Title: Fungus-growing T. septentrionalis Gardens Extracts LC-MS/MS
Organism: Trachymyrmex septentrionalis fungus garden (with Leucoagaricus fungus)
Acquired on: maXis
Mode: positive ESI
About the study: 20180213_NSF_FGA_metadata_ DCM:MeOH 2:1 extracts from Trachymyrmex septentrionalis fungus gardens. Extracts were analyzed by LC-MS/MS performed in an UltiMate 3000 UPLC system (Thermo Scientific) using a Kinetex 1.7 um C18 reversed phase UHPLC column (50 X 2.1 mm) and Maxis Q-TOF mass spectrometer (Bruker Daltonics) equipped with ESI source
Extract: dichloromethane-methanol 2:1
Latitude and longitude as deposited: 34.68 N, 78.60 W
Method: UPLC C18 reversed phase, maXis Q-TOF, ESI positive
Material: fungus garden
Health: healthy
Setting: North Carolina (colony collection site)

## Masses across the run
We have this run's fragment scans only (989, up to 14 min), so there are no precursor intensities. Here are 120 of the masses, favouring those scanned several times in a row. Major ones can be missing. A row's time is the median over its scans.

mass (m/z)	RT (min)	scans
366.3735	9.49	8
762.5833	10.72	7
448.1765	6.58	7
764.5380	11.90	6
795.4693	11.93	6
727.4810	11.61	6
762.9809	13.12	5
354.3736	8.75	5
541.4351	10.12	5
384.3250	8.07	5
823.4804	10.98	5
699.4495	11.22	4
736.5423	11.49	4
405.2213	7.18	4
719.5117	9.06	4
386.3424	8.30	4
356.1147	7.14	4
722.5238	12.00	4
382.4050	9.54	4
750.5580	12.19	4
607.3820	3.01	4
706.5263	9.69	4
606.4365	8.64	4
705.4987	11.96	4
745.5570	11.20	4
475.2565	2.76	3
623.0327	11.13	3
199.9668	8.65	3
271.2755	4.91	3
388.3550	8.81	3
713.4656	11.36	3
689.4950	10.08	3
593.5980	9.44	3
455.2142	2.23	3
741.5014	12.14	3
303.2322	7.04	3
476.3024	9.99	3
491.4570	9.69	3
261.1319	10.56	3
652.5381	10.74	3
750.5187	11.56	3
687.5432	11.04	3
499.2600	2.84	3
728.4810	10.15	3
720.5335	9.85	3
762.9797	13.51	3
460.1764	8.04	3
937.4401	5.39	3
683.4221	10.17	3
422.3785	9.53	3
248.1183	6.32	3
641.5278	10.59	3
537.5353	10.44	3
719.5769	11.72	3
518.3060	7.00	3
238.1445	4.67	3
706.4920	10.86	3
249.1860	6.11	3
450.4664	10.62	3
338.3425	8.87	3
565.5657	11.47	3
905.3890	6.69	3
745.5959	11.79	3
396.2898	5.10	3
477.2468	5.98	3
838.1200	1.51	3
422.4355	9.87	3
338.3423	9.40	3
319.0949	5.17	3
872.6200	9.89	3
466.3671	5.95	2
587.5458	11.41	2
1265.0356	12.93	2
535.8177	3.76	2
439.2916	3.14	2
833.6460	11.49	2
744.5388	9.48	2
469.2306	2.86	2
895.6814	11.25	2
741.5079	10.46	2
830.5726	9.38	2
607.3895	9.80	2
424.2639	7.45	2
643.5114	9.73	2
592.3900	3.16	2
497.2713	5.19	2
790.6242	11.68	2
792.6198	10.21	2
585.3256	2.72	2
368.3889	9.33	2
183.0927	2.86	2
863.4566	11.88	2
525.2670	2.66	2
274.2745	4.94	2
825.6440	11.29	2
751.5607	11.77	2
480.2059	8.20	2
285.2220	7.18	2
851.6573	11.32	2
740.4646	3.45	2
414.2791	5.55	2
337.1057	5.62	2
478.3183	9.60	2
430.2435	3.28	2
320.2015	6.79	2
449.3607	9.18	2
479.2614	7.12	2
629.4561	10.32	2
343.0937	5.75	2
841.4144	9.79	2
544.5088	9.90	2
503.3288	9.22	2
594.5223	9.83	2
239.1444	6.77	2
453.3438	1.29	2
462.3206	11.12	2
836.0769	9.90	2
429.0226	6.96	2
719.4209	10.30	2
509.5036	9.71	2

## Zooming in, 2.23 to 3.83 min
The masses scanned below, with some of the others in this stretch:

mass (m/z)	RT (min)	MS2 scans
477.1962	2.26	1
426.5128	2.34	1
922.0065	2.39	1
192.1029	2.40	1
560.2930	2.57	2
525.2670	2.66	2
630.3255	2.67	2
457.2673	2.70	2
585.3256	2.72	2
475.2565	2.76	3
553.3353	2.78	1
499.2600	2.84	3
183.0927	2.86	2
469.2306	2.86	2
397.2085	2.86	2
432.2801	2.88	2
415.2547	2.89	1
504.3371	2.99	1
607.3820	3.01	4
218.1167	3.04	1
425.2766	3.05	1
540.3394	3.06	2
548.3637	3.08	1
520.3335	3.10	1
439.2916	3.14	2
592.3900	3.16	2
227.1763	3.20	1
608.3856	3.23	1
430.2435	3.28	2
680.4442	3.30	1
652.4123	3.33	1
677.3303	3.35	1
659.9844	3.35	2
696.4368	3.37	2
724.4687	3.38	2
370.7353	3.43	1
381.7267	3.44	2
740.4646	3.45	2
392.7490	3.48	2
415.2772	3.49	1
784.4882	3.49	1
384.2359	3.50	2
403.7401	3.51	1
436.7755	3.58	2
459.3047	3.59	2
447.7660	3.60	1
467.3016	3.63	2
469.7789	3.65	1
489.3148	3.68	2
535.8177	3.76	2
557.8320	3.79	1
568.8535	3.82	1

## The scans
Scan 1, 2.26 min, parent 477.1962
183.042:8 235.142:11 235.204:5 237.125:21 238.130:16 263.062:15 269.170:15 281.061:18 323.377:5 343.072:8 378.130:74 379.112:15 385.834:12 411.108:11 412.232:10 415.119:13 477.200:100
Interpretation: Best ion formula, uncertain: C20H30N4NaO8+. This ion alone may not settle the call.
Fragment ions: 477.200 C20H30N4NaO8+ (precursor) | 281.061 C9H12N3NaO6+• | 269.170 C10H25N2O6+ | 235.142 C11H20N2NaO2+ | 183.042 C10H8NaO2+

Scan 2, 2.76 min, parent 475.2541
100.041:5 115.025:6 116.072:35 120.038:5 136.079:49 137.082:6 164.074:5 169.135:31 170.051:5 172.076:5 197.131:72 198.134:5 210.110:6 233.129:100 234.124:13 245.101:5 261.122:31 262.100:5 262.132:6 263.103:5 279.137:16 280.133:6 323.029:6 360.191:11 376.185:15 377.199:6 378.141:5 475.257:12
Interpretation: Ion C24H35N4O6+, likely [M+H]+ of C24H34N4O6; structure open. Class: Polypeptides.
Ranked candidates for C24H34N4O6 [M+H]+: CC(C)C(N)C(=O)N1CCCC1C(=O)NC(Cc1ccc(O)cc1)C(=O)N1CCCC1C(=O)O (in silico) 23% | other 77%
Fragment ions: 475.257 C24H35N4O6+ (precursor) | 377.199 C22H25N4O2+ | 376.185 C19H26N3O5+ loss of C5H9NO | 360.191 C19H26N3O4+ | 280.133 C18H18NO2+ | 263.103 C13H15N2O4+ | 245.101 C11H17O6+ | 234.124 C12H16N3O2+ | 233.129 C13H17N2O2+ | 172.076 C11H10NO+ | 116.072 C5H10NO2+

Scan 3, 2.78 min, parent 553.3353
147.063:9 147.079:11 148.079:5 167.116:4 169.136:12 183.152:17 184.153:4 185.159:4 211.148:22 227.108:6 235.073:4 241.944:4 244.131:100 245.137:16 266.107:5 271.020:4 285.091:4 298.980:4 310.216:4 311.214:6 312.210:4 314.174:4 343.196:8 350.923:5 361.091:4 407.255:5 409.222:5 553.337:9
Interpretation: Ion C26H45N6O7+, likely [M+H]+ of C26H44N6O7; structure open.
Ranked candidates for C26H44N6O7 [M+H]+: CC(C)CC(N)C(=O)N1CCCC1C(=O)NC(C(=O)N1CCCC1C(=O)NC(CCC(N)=O)C(=O)O)C(C)C 53% | CCC(C)C(N)C(=O)N1CCCC1C(=O)NC(C(=O)N1CCCC1C(=O)NC(CCC(N)=O)C(=O)O)C(C)C (in silico) 7% | other 40%
Fragment ions: 553.337 C26H45N6O7+ (precursor) | 314.174 C19H24NO3+ | 311.214 C20H27N2O+ | 211.148 C16H19+ | 147.079 C8H9N3+•

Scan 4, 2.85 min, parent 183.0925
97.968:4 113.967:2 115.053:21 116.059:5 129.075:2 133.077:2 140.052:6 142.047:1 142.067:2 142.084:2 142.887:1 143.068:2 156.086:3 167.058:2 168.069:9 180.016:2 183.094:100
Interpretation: Tentative formulas, best first: C12H11N2+ 0.59. If right, neutral C12H10N2, [M+H]+. Assuming C12H11N2+: assigned product ions: 133.077 C8H9N2+, 115.053 C9H7+.

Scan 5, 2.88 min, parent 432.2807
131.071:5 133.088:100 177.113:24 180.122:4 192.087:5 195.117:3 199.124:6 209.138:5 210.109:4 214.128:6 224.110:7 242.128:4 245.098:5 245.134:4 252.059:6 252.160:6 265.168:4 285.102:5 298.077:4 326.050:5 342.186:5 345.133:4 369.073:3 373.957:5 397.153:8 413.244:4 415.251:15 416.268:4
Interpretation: Best ion formula, uncertain: C18H42NO10+. This spectrum alone may not be enough to confirm it.
Fragment ions: 209.138 C9H21O5+ | 192.087 C7H14NO5+ | 180.122 C7H18NO4+ | 177.113 C8H17O4+ | 131.071 C6H11O3+

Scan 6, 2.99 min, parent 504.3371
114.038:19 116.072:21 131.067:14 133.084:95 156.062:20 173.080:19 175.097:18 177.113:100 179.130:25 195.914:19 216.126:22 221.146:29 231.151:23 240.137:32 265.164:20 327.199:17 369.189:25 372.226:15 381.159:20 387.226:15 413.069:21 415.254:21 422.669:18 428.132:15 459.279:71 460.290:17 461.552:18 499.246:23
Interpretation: Losses from the precursor: C2H7N to 459.279. Small ions: 116.072 C5H10NO2+.

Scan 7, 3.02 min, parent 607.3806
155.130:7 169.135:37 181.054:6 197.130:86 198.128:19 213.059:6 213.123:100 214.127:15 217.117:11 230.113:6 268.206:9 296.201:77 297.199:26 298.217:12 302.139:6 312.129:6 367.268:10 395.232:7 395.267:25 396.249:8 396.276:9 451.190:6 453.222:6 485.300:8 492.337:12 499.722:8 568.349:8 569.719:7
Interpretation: [M+H]+ of C30H50N6O7; a weak lead is CC(C)C(NC(=O)C1CCCN1)C(=O)NC(C(=O)NC(C(=O)N1CCCC1C(=O)N1CCCC1C(=O)O)C(C)C)C(C)C or something close to it. Class: Polypeptides.
Fragment ions: 396.249 C20H34N3O5+ | 395.232 C19H31N4O5+ | 312.129 C12H18N5O5+ | 298.217 C20H28NO+ | 296.201 C20H26NO+ | 268.206 C19H26N+ | 230.113 C9H16N3O4+ | 213.123 C10H17N2O3+ | 198.128 C14H16N+ | 197.130 C10H17N2O2+ | 155.130 C7H15N4+

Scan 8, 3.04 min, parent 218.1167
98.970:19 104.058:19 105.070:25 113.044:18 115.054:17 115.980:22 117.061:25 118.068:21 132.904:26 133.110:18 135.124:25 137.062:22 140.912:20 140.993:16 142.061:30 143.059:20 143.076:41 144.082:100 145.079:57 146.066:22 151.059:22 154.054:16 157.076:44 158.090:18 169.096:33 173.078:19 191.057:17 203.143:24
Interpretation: Best ion formula, uncertain: C13H16NO2+. Much of the strong signal is not assigned to this ion.

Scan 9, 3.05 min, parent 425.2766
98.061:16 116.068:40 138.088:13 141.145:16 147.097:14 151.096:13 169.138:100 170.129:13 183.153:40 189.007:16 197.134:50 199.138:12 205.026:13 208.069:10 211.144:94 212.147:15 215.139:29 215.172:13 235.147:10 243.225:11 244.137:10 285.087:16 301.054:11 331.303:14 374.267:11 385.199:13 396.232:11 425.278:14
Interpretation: Best ion formula, uncertain: C21H37N4O5+.

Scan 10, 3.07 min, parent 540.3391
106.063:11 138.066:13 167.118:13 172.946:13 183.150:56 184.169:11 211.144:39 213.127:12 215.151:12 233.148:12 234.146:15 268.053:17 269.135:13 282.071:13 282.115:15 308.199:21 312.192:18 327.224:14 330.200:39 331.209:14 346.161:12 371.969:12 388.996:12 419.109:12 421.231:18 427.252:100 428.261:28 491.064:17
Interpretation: Best ion formula, uncertain: C26H46N5O7+.
Ranked candidates for C26H45N5O7 [M+H]+: CCC(C)C(N)C(=O)N1CCCC1C(=O)N1CCCC1C(=O)NC(CC(C)C)C(=O)NC(C(=O)O)C(C)O 7% | CCC(C)C(N)C(=O)N1CCCC1C(=O)N1CCCC1C(=O)NC(C(=O)NC(C(=O)O)C(C)O)C(C)CC (in silico) 5% | other 88%
Fragment ions: 428.261 C20H36N4O6+• | 421.231 C22H33N2O6+ | 346.161 C14H24N3O7+ | 330.200 C10H28N5O7+ | 327.224 C12H31N4O6+ | 312.192 C15H26N3O4+ | 282.115 C17H16NO3+ | 282.071 C11H12N3O6+ | 269.135 C9H21N2O7+ | 234.146 C9H20N3O4+ | 215.151 C9H19N4O2+ | 213.127 C15H17O+ | 211.144 C11H19N2O2+ | 184.169 C11H22NO+ | 183.150 C10H19N2O+ | 167.118 C9H15N2O+ | 138.066 C6H8N3O+

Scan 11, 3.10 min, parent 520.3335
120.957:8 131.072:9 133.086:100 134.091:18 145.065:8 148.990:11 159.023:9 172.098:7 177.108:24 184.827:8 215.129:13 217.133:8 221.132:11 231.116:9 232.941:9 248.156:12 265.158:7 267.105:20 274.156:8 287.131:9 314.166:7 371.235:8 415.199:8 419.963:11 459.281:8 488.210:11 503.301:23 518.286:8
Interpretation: Likely undecaethylene glycol, OCCOCCOCCOCCOCCOCCOCCOCCOCCOCCOCCO (C22H46O12, [M+NH4]+). Class: Organooxygen compounds.
Ranked candidates for C22H46O12 [M+NH4]+: undecaethylene glycol, OCCOCCOCCOCCOCCOCCOCCOCCOCCOCCOCCO 80% | other 20%
Fragment ions: 459.281 C20H43O11+ (*OCCOCCOCCOCCOCCOCCOCCOCCOCCOCCO) | 265.158 C19H21O+ | 248.156 C19H20+• | 231.116 C18H15+ | 221.132 C17H17+ | 215.129 C11H19O4+ | 145.065 C10H9O+ | 133.086 C6H13O3+ (*CCOCCOCCO) | 131.072 C6H11O3+

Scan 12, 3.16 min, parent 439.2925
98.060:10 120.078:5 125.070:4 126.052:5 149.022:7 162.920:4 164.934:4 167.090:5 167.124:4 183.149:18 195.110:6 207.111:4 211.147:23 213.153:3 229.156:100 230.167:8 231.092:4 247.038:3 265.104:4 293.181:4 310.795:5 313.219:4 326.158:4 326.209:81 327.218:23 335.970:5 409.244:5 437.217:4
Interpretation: Ion C22H39N4O5+, likely [M+H]+ of C22H38N4O5; structure open. Class: Polypeptides.
Ranked candidates for C22H38N4O5 [M+H]+: CC(C)CC(N)C(=O)N1CCCC1C(=O)N1CCCC1C(=O)NC(CC(C)C)C(=O)O 9% | CCC(C)C(N)C(=O)N1CCCC1C(=O)N1CCCC1C(=O)NC(CC(C)C)C(=O)O (in silico) 7% | CCC(C)C(NC(=O)C1CCCN1C(=O)C1CCCN1C(=O)C(N)CC(C)C)C(=O)O (in silico) 4% | CCC(C)C(N)C(=O)N1CCCC1C(=O)N1CCCC1C(=O)NC(C(=O)O)C(C)CC (in silico) 4% | other 76%
Fragment ions: 409.244 C20H33N4O5+ loss of C2H6 | 326.209 C16H28N3O4+ | 229.156 C11H21N2O3+ | 211.147 C16H19+ | 183.149 C10H19N2O+ | 125.070 C6H9N2O+ | 120.078 C3H10N3O2+ | 98.060 C5H8NO+

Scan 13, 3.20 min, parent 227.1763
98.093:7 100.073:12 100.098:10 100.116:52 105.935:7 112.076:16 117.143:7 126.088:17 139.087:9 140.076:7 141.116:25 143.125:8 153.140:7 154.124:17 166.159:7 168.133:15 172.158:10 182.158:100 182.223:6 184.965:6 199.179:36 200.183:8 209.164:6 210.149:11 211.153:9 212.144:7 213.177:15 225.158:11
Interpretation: Best ion formula, uncertain: C12H23N2O2+. This spectrum alone may not be enough to confirm it. Much of the strong signal is not assigned to this ion.

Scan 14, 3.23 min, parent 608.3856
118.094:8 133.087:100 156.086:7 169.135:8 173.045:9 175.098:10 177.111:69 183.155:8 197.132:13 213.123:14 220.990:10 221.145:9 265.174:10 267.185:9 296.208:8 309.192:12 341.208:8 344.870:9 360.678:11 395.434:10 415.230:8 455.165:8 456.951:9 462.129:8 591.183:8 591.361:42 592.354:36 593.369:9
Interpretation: Composition C26H58NO14+; not identified further. Class: Organooxygen compounds.
Fragment ions: 592.354 C25H54NO14+ loss of CH4 | 591.361 C26H55O14+ loss of NH3 | 309.192 C14H29O7+ | 296.208 C13H30NO6+ | 197.132 C15H17+ | 177.111 C8H17O4+ | 175.098 C8H15O4+ | 173.045 C7H9O5+ | 133.087 C6H13O3+

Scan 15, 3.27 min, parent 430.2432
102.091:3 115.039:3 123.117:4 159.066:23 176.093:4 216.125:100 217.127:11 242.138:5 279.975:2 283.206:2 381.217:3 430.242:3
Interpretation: Likely COC(=O)CCC(=O)OCCN1C(C)(C)CC(OC(=O)CCC(=O)OC)CC1(C)C (C21H35NO8, [M+H]+). Class: Carboxylic acids and derivatives.
Ranked candidates for C21H35NO8 [M+H]+: COC(=O)CCC(=O)OCCN1C(C)(C)CC(OC(=O)CCC(=O)OC)CC1(C)C 76% | other 24%
Fragment ions: 430.242 C21H36NO8+ (precursor) | 242.138 C12H20NO4+ | 216.125 C10H18NO4+ | 159.066 C7H11O4+ (*CCOC(=O)CCC(=O)OC)

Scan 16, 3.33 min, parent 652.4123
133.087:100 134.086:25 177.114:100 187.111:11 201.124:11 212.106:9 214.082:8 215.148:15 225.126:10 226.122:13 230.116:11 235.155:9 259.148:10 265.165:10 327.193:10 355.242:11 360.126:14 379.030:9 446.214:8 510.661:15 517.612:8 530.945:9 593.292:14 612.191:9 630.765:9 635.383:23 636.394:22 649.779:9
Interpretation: Composition C28H62NO15+; not identified further. Class: Organooxygen compounds.
Fragment ions: 635.383 C28H59O15+ loss of NH3 | 355.242 C27H31+ | 265.165 C12H25O6+ | 259.148 C20H19+ | 235.155 C11H23O5+ | 226.122 C15H16NO+ | 225.126 C16H17O+ | 212.106 C14H14NO+ | 187.111 C13H15O+ | 177.114 C11H15NO+• | 133.087 C6H13O3+

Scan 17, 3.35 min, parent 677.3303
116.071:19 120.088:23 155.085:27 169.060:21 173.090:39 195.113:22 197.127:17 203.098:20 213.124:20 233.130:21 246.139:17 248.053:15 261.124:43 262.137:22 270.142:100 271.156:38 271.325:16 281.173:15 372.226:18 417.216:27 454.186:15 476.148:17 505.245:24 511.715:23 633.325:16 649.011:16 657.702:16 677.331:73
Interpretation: [M+H]+ of C35H44N6O8; a weak lead is NC(Cc1ccc(O)cc1)C(=O)N1CCCC1C(=O)NC(Cc1ccccc1)C(=O)N1CCCC1C(=O)NCC(=O)N1CCCC1C(=O)O or something close to it. Class: Carboxylic acids and derivatives.
Fragment ions: 677.331 C35H45N6O8+ (precursor) | 476.148 C25H22N3O7+ | 261.124 C14H17N2O3+ | 248.053 C7H10N3O7+ | 246.139 C19H18+• | 233.130 C13H17N2O2+ | 213.124 C10H17N2O3+ | 195.113 C10H15N2O2+ | 169.060 C7H9N2O3+ | 155.085 C12H11+ | 116.071 C5H10NO2+

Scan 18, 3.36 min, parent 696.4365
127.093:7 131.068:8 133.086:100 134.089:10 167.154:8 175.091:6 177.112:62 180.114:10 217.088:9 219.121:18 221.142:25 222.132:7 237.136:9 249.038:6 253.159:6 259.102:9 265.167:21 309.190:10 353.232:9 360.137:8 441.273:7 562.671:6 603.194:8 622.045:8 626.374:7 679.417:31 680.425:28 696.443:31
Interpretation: Best ion formula, uncertain: C30H66NO16+. Class: Organooxygen compounds.
Fragment ions: 696.443 C30H66NO16+ (precursor) | 679.417 C30H63O16+ loss of NH3 | 626.374 C29H56NO13+ | 353.232 C20H33O5+ | 309.190 C14H29O7+ | 265.167 C15H23NO3+• | 259.102 C8H19O9+ | 253.159 C18H21O+ | 249.038 C12H9O6+ | 222.132 C9H20NO5+ | 221.142 C13H19NO2+• | 217.088 C13H13O3+ | 180.114 C11H16O2+• | 177.112 C8H17O4+ | 133.086 C6H13O3+

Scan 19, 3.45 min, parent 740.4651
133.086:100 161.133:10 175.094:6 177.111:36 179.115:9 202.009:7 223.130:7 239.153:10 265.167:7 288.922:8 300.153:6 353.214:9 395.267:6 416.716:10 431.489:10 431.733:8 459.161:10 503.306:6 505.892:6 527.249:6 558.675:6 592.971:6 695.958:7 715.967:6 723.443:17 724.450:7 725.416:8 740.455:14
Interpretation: Likely HO-PEG16-OH, OCCOCCOCCOCCOCCOCCOCCOCCOCCOCCOCCOCCOCCOCCOCCOCCO (C32H66O17, [M+NH4]+).
Ranked candidates for C32H66O17 [M+NH4]+: HO-PEG16-OH, OCCOCCOCCOCCOCCOCCOCCOCCOCCOCCOCCOCCOCCOCCOCCOCCO 85% | other 15%
Fragment ions: 723.443 C32H67O17+ loss of NH3 | 503.306 C22H47O12+ (*OCCOCCOCCOCCOCCOCCOCCOCCOCCOCCOCCO) | 177.111 C8H17O4+ (*CCOCCOCCOCCO) | 161.133 C12H17+ | 133.086 C6H13O3+ (*CCOCCOCCO)

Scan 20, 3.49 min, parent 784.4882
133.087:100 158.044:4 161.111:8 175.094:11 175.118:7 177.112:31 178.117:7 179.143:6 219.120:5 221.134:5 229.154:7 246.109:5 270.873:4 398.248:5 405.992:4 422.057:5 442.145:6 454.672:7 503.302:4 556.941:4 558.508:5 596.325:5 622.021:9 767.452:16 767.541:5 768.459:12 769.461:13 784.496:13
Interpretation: Likely HO-PEG17-OH, OCCOCCOCCOCCOCCOCCOCCOCCOCCOCCOCCOCCOCCOCCOCCOCCOCCO (C34H70O18, [M+NH4]+).
Ranked candidates for C34H70O18 [M+NH4]+: HO-PEG17-OH, OCCOCCOCCOCCOCCOCCOCCOCCOCCOCCOCCOCCOCCOCCOCCOCCOCCO 85% | other 15%
Fragment ions: 784.496 C34H74NO18+ (precursor) | 768.459 C33H70NO18+ loss of CH4 | 398.248 C28H32NO+ | 221.134 C17H17+ | 179.143 C12H19O+ | 177.112 C8H17O4+ (*CCOCCOCCOCCO) | 158.044 C6H8NO4+ | 133.087 C6H13O3+ (*CCOCCOCCO)

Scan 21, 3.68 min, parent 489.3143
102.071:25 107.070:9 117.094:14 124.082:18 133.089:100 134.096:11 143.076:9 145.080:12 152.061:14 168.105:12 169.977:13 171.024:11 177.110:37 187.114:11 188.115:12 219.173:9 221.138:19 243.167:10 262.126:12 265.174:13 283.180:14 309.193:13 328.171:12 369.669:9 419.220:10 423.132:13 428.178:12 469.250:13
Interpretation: Small ions: 134.096 C9H12N+, 107.070 C4H11O3+.

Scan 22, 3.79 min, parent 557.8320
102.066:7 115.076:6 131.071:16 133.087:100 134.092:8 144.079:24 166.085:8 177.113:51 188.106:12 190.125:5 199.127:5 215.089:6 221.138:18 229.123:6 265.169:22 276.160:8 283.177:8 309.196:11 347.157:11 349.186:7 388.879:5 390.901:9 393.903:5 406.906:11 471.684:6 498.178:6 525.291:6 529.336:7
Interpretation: Small ions: 115.076 C6H11O2+, 102.066 C3H8N3O+.

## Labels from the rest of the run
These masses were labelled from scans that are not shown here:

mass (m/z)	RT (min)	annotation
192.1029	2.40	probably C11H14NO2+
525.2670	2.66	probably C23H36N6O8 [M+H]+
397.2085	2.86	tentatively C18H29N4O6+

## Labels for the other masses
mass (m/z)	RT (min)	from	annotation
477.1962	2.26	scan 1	tentatively C20H30N4NaO8+
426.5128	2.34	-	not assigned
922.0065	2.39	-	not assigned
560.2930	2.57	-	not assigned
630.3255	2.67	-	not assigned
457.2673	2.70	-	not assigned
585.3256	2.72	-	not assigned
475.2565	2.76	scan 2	probably C24H34N4O6 [M+H]+
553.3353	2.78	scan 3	probably C26H44N6O7 [M+H]+
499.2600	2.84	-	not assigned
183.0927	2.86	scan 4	not assigned
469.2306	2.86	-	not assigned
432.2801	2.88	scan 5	tentatively C18H42NO10+
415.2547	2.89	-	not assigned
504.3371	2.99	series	likely a PEG-type polymer or detergent, in a series with steps of C2H4O
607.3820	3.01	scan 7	tentatively CC(C)C(NC(=O)C1CCCN1)C(=O)NC(C(=O)NC(C(=O)N1CCCC1C(=O)N1CCCC1C(=O)O)C(C)C)C(C)C or an isomer, C30H50N6O7 [M+H]+
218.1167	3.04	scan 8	tentatively C13H16NO2+ (the spectrum may be mixed)
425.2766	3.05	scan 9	tentatively C21H37N4O5+
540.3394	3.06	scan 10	tentatively C26H46N5O7+
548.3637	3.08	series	likely a PEG-type polymer or detergent, in a series with steps of C2H4O
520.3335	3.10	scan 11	likely undecaethylene glycol, C22H46O12 [M+NH4]+, usually a lab contaminant
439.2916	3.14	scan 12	probably C22H38N4O5 [M+H]+
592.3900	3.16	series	likely a PEG-type polymer or detergent, in a series with steps of C2H4O
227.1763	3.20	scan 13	tentatively C12H23N2O2+ (the spectrum may be mixed)
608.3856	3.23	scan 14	C26H58NO14+, in a PEG-type series, so probably a contaminant
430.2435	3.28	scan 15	likely COC(=O)CCC(=O)OCCN1C(C)(C)CC(OC(=O)CCC(=O)OC)CC1(C)C, C21H35NO8 [M+H]+, usually a lab contaminant
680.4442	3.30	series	likely a PEG-type polymer or detergent, in a series with steps of C2H4O
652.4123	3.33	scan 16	C28H62NO15+, in a PEG-type series, so probably a contaminant
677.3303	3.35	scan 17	tentatively NC(Cc1ccc(O)cc1)C(=O)N1CCCC1C(=O)NC(Cc1ccccc1)C(=O)N1CCCC1C(=O)NCC(=O)N1CCCC1C(=O)O or an isomer, C35H44N6O8 [M+H]+
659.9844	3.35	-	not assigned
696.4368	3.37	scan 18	tentatively C30H66NO16+, in a PEG-type series, so probably a contaminant
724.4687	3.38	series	likely a PEG-type polymer or detergent, in a series with steps of C2H4O
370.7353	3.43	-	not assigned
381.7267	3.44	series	likely a PEG-type polymer or detergent, in a series with steps of C2H4O
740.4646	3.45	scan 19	likely HO-PEG16-OH, C32H66O17 [M+NH4]+, usually a lab contaminant
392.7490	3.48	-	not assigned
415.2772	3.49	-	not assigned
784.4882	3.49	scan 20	likely HO-PEG17-OH, C34H70O18 [M+NH4]+, usually a lab contaminant
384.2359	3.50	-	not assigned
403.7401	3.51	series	likely a PEG-type polymer or detergent, in a series with steps of C2H4O
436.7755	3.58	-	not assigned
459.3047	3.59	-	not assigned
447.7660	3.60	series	likely a PEG-type polymer or detergent, in a series with steps of C2H4O
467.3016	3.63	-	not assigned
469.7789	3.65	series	likely a PEG-type polymer or detergent, in a series with steps of C2H4O
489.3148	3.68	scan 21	not assigned
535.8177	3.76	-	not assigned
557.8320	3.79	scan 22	not assigned
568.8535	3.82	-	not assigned